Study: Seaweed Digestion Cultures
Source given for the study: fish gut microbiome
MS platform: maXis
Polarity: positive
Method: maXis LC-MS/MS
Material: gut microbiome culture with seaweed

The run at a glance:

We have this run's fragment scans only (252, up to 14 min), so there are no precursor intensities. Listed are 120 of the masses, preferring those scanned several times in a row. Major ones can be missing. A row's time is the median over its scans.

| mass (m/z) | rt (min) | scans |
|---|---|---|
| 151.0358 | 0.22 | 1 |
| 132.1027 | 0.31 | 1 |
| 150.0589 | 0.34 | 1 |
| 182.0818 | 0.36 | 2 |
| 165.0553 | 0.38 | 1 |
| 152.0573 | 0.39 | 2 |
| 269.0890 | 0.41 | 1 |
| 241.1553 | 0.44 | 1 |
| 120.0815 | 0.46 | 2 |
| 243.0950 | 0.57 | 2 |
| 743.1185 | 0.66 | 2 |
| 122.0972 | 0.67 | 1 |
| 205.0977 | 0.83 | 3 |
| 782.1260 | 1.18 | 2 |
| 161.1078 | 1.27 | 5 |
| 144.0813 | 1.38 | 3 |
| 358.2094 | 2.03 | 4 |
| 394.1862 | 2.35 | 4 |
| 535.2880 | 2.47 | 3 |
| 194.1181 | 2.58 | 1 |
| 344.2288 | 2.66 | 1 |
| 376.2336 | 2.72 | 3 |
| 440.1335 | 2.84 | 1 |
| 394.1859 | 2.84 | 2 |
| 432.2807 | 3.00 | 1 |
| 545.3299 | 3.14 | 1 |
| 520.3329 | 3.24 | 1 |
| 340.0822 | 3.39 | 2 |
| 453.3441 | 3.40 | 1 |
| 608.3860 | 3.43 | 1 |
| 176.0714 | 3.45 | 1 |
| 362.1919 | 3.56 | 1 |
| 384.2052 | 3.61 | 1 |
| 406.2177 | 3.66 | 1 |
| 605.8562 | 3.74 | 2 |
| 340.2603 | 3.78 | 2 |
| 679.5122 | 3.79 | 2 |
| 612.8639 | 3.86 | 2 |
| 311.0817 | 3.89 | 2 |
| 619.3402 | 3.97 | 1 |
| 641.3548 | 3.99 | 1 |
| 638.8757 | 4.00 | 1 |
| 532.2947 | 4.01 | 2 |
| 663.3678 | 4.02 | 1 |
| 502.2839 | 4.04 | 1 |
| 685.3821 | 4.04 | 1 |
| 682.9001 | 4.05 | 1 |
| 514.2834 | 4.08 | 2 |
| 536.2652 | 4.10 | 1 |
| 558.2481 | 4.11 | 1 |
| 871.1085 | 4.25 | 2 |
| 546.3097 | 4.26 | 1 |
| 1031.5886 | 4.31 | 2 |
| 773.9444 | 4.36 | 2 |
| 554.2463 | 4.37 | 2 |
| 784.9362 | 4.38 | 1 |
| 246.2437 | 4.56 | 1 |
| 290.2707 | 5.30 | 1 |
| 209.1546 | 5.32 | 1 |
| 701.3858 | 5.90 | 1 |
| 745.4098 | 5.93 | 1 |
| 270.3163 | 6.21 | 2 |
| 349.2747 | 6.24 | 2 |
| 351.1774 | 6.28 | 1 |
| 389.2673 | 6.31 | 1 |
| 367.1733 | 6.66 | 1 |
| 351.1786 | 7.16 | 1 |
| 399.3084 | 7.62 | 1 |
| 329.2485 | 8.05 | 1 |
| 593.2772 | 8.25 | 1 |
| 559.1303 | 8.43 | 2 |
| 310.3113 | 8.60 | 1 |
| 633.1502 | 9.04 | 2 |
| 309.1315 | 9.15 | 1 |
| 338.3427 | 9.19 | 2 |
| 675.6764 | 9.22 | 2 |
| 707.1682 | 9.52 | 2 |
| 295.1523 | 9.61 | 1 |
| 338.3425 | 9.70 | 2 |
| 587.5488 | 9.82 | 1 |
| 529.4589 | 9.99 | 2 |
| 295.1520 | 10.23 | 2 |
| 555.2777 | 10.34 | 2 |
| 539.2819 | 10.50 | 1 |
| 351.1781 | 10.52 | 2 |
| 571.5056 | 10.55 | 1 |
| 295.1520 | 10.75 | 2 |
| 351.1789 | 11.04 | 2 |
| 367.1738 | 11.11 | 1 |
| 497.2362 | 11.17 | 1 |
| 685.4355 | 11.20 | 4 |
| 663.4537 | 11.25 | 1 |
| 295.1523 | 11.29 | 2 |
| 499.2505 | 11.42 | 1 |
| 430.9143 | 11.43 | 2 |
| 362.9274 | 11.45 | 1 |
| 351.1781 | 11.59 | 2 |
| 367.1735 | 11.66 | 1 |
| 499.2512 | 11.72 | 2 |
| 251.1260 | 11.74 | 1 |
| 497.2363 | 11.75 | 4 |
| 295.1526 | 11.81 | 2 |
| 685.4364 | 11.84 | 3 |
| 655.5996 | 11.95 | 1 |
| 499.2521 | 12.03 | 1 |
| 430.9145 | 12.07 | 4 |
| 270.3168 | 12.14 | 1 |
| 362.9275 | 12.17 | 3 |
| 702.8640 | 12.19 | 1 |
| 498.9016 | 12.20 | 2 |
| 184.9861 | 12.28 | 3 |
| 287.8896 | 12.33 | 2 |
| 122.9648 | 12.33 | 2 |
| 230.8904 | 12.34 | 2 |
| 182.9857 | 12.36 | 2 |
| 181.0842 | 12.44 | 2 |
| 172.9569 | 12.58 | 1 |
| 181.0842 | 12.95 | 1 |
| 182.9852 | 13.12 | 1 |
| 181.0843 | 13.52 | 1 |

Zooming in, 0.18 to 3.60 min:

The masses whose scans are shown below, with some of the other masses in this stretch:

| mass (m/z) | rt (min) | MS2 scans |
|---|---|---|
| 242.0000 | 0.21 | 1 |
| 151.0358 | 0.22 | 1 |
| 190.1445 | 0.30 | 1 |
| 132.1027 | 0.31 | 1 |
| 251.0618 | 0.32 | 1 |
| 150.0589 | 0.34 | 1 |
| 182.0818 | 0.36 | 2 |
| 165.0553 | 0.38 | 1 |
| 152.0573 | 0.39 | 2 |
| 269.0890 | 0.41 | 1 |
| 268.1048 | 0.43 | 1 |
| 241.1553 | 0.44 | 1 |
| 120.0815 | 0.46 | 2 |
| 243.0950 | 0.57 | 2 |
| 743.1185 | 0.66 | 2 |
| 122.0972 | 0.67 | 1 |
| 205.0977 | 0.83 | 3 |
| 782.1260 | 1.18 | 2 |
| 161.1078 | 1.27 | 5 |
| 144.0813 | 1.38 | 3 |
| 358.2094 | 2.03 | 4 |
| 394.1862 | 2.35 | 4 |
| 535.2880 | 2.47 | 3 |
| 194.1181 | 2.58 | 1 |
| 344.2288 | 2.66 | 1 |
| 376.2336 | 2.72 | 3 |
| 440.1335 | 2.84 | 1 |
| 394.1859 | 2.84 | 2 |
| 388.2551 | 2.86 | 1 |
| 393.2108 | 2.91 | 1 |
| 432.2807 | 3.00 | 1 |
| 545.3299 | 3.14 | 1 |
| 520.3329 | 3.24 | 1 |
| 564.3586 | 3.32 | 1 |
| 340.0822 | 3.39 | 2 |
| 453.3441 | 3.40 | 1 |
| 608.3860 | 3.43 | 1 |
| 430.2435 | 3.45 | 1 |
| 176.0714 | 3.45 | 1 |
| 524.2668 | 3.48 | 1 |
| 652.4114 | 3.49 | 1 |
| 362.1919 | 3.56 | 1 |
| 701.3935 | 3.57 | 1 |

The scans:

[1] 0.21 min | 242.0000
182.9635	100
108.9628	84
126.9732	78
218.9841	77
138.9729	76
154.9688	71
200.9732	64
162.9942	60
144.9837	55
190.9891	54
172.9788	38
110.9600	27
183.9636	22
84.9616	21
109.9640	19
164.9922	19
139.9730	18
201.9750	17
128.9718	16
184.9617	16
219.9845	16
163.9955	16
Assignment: Reads as inorganic or metal-containing ion. Confidence 0.80.

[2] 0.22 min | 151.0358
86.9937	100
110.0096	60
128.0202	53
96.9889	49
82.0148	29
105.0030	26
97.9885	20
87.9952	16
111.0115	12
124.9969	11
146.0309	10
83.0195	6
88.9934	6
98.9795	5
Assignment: Likely magnesium adduct ion: MgC5H7N2O2+. Confidence 0.53.

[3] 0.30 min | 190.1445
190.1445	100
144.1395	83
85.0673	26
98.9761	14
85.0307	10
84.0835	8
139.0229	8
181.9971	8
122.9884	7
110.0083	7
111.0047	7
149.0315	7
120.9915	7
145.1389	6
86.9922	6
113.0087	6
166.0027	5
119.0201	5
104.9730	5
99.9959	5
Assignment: Ion formula probably C9H20NO3+. Confidence 0.66.
Fragment ions: m/z 144.1395 C8H18NO+; m/z 190.1445 C9H20NO3+ precursor

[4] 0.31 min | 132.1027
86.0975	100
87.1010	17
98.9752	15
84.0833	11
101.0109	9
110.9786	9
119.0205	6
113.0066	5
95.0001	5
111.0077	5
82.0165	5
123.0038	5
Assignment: Ion C6H14NO2+, likely [M+H]+ of C6H13NO2; structure open. Confidence 0.89. Class: Carboxylic acids and derivatives. This scan alone may not settle the call.
Candidates for C6H13NO2 [M+H]+, with the chance of each: 25% Leucine, CC(C)CC(N)C(=O)O; 3% Isoleucine, CCC(C)C(N)C(=O)O; 72% none of these
Fragment ions: m/z 86.0975 C5H12N+

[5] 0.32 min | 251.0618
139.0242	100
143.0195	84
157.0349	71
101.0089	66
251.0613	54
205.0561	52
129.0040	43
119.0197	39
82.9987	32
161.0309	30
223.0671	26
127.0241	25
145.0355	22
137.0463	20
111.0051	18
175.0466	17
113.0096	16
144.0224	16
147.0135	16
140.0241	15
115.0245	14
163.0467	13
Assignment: Precursor loses CO to 223.0671, CH2O2 to 205.0561, C5H8O4 to 119.0197.

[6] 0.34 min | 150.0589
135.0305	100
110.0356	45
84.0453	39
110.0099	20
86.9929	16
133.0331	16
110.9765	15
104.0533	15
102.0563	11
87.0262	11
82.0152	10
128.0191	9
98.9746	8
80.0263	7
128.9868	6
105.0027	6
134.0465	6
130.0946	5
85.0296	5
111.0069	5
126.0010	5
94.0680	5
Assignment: The ion is C5H12NO2S+. Some main peaks are unassigned, so the spectrum may be mixed.

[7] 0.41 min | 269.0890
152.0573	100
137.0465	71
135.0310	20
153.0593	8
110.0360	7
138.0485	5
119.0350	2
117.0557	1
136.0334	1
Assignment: The ion is C10H13N4O5+.

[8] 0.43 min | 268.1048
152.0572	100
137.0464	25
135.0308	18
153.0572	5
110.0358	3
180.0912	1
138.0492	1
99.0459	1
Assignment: [M+H]+ of C10H13N5O4; best candidate, uncertain: 2'-Deoxyguanosine, N=c1nc(O)c2ncn(C3CC(O)C(CO)O3)c2[nH]1. Confidence 0.56. Class: Purine nucleosides.
Candidates for C10H13N5O4 [M+H]+, with the chance of each: 56% 2'-Deoxyguanosine, N=c1nc(O)c2ncn(C3CC(O)C(CO)O3)c2[nH]1; 44% none of these
Fragment ions: m/z 135.0308 C5H3N4O+; m/z 137.0464 C5H5N4O+; m/z 152.0572 C5H6N5O+

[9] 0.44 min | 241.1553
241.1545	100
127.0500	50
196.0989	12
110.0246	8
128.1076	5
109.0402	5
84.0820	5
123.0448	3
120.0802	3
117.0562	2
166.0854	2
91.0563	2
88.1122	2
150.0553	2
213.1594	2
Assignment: Ion C12H21N2O3+, likely [M+H]+ of C12H20N2O3; structure open. This scan alone may not settle the call. Confidence 0.71.
Fragment ions: m/z 84.0820 C5H10N+; m/z 88.1122 C5H14N+; m/z 109.0402 C5H5N2O+; m/z 110.0246 C5H4NO2+; m/z 117.0562 C5H9O3+; m/z 120.0802 C8H10N+; m/z 123.0448 C7H7O2+; m/z 127.0500 C5H7N2O2+; m/z 128.1076 C7H14NO+; m/z 196.0989 C10H14NO3+; m/z 241.1545 C12H21N2O3+ precursor

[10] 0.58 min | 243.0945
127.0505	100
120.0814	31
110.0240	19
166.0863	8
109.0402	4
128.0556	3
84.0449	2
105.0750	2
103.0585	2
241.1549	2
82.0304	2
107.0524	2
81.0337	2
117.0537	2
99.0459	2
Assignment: Unassigned.

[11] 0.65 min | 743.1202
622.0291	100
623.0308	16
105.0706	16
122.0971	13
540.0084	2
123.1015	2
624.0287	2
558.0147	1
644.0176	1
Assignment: Low-mass fragments fit 122.0971 C8H12N+, 105.0706 C8H9+.

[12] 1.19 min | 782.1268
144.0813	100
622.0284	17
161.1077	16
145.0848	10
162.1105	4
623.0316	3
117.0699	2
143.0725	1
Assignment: Low-mass fragments fit 161.1077 C10H13N2+, 144.0813 C10H10N+.

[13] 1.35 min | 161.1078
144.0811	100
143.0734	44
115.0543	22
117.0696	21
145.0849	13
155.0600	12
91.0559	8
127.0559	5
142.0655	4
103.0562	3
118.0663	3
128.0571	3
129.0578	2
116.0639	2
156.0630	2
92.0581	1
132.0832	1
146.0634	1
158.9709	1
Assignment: Likely Tryptamine, NCCc1c[nH]c2ccccc12 (C10H12N2, [M+H]+). Confidence 0.83. Class: Indoles and derivatives.
Candidates for C10H12N2 [M+H]+, with the chance of each: 83% Tryptamine, NCCc1c[nH]c2ccccc12; 17% none of these
Fragment ions: m/z 115.0543 C9H7+; m/z 117.0696 C9H9+; m/z 143.0734 C10H9N+•; m/z 144.0811 C10H10N+

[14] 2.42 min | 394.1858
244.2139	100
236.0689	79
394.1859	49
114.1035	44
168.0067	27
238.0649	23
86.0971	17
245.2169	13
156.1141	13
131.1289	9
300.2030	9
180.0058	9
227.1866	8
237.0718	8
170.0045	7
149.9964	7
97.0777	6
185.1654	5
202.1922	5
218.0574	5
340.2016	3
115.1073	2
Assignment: Low-mass fragments fit 131.1289 C5H15N4+, 86.0971 C5H12N+.

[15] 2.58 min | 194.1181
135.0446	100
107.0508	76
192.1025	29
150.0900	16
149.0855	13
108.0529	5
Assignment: The ion is C11H16NO2+. This scan alone may not settle the call.

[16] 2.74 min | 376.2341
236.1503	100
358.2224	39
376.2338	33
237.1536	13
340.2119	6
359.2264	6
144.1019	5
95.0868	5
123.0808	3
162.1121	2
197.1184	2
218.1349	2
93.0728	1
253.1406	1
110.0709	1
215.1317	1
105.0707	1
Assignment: Tentatively the lipid LDGTS 8:1;O (C18H33NO7, [M+H]+). Confidence 0.66.
Fragment ions: m/z 95.0868 C7H11+; m/z 144.1019 C7H14NO2+; m/z 236.1503 C10H22NO5+; m/z 340.2119 C18H30NO5+; m/z 358.2224 C18H32NO6+; m/z 376.2338 C18H34NO7+ precursor

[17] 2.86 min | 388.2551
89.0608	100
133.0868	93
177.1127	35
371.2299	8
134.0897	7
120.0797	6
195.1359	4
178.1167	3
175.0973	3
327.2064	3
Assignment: Likely Octaethylene glycol, OCCOCCOCCOCCOCCOCCOCCOCCO (C16H34O9, [M+NH4]+). Confidence 0.90. Class: Organooxygen compounds.
Candidates for C16H34O9 [M+NH4]+, with the chance of each: 90% Octaethylene glycol, OCCOCCOCCOCCOCCOCCOCCOCCO; 10% none of these
Fragment ions: m/z 89.0608 C4H9O2+ (*CCOCCO); m/z 133.0868 C6H13O3+ (*CCOCCOCCO); m/z 177.1127 C8H17O4+ (*CCOCCOCCOCCO); m/z 371.2299 C16H35O9+

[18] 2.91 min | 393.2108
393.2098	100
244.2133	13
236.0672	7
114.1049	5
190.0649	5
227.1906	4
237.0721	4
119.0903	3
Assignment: Comes out with scan 17, and the two masses fit one molecule, C16H34O9, as [M+NH4]+ there and [M+Na]+ here. The ion is then C16H34NaO9+.

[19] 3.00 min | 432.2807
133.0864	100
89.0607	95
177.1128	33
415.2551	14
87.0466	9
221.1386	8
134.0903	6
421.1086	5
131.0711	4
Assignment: Likely Nonaethylene glycol, OCCOCCOCCOCCOCCOCCOCCOCCOCCO (C18H38O10, [M+NH4]+). Confidence 0.88. Class: Organooxygen compounds.
Candidates for C18H38O10 [M+NH4]+, with the chance of each: 88% Nonaethylene glycol, OCCOCCOCCOCCOCCOCCOCCOCCOCCO; 12% none of these
Fragment ions: m/z 89.0607 C4H9O2+ (*CCOCCO); m/z 131.0711 C6H11O3+; m/z 133.0864 C6H13O3+ (*CCOCCOCCO); m/z 177.1128 C8H17O4+ (*CCOCCOCCOCCO); m/z 221.1386 C10H21O5+ (*CCOCCOCCOCCOCCO); m/z 415.2551 C18H39O10+

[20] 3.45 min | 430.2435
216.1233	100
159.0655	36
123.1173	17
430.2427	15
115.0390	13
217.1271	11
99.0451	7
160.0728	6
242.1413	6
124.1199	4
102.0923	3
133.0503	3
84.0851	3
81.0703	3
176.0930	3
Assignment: Likely COC(=O)CCC(=O)OCCN1C(C)(C)CC(OC(=O)CCC(=O)OC)CC1(C)C (C21H35NO8, [M+H]+). Confidence 0.78. Class: Carboxylic acids and derivatives.
Candidates for C21H35NO8 [M+H]+, with the chance of each: 78% COC(=O)CCC(=O)OCCN1C(C)(C)CC(OC(=O)CCC(=O)OC)CC1(C)C; 22% none of these
Fragment ions: m/z 99.0451 C5H7O2+; m/z 115.0390 C5H7O3+ (*C(=O)CCC(=O)OC); m/z 123.1173 C9H15+; m/z 159.0655 C7H11O4+ (*CCOC(=O)CCC(=O)OC); m/z 216.1233 C10H18NO4+; m/z 242.1413 C12H20NO4+; m/z 430.2427 C21H36NO8+ precursor

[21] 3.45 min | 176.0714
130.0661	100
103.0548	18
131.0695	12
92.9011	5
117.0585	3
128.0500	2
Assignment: Likely Indole-3-acetic acid, O=C(O)Cc1c[nH]c2ccccc12 (C10H9NO2, [M+H]+). Confidence 0.71. Class: Indoles and derivatives.
Candidates for C10H9NO2 [M+H]+, with the chance of each: 71% Indole-3-acetic acid, O=C(O)Cc1c[nH]c2ccccc12; 29% none of these
Fragment ions: m/z 103.0548 C8H7+; m/z 130.0661 C9H8N+ indolylmethyl (quinolinium)

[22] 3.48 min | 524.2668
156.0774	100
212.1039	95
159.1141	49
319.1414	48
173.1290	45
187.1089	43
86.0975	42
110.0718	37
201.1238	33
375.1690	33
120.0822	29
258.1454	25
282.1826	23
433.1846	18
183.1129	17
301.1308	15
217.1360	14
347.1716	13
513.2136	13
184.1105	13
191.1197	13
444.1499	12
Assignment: Low-mass fragments fit 120.0822 C8H10N+, 86.0975 C5H12N+.

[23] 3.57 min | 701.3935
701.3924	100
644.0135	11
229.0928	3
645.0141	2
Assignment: The ion is C30H62NaO16+. This ion alone may not settle the call.

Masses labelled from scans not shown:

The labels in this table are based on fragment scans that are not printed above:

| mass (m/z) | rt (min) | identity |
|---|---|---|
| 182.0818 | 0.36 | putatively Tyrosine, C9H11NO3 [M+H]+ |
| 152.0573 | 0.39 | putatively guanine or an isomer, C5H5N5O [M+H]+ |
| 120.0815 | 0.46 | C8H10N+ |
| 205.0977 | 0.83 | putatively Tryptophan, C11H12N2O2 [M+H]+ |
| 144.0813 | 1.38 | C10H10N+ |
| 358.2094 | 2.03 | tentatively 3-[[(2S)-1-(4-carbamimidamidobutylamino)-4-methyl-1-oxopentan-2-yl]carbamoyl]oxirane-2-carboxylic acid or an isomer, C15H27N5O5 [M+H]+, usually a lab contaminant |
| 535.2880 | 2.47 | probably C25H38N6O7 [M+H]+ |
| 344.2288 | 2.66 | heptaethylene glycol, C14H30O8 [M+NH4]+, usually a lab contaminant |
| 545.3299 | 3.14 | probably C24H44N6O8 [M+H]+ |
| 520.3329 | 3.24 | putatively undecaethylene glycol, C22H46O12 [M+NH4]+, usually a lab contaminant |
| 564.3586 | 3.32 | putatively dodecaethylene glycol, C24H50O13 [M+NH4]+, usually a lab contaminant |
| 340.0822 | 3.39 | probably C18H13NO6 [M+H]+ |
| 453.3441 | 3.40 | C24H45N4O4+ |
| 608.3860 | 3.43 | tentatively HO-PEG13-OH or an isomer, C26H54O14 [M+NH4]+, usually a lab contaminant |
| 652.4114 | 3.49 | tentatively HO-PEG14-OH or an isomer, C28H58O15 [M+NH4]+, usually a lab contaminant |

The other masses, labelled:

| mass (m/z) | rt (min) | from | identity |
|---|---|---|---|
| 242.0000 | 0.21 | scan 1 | probably an inorganic or metal-containing ion |
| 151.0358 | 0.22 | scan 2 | probably a magnesium adduct ion |
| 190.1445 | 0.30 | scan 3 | tentatively C9H20NO3+ |
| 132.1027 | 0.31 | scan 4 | probably C6H13NO2 [M+H]+ |
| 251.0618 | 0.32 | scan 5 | unassigned |
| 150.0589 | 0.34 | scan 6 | probably C5H12NO2S+ (the spectrum may be mixed) |
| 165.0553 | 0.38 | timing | probably [M+H-NH3]+ of the molecule that gives 182.0818 (putatively Tyrosine) |
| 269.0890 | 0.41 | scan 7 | probably C10H13N4O5+ |
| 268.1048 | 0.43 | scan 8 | tentatively 2'-Deoxyguanosine, C10H13N5O4 [M+H]+ |
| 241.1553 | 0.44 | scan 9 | probably C12H20N2O3 [M+H]+ |
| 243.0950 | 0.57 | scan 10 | unassigned |
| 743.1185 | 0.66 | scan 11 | unassigned |
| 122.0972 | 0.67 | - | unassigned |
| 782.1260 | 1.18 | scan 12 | unassigned |
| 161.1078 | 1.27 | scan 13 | likely Tryptamine, C10H12N2 [M+H]+ |
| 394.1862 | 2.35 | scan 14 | unassigned |
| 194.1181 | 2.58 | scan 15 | probably C11H16NO2+ |
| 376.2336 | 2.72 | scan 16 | tentatively LDGTS 8:1;O, C18H33NO7 [M+H]+ |
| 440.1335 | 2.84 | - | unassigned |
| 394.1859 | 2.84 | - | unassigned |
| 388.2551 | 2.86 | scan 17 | likely Octaethylene glycol, C16H34O9 [M+NH4]+, usually a lab contaminant |
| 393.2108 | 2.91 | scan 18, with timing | probably [M+Na]+ of the molecule that gives 388.2551 (likely Octaethylene glycol), usually a lab contaminant |
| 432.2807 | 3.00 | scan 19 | likely Nonaethylene glycol, C18H38O10 [M+NH4]+, usually a lab contaminant |
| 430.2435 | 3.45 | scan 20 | likely COC(=O)CCC(=O)OCCN1C(C)(C)CC(OC(=O)CCC(=O)OC)CC1(C)C, C21H35NO8 [M+H]+, usually a lab contaminant |
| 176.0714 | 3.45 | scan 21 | likely Indole-3-acetic acid, C10H9NO2 [M+H]+ |
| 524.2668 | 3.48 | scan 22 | unassigned |
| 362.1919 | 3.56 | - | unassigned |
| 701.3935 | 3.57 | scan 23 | probably C30H62NaO16+ |

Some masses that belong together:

- At 0.36 min, 2 masses probably come from one molecule, putatively Tyrosine (C9H11NO3): 182.0818 [M+H]+ and 165.0553 [M+H-NH3]+.
- At 2.86 min, 2 masses probably come from one molecule, likely Octaethylene glycol (C16H34O9), usually a lab contaminant: 388.2551 [M+NH4]+ and 393.2108 [M+Na]+.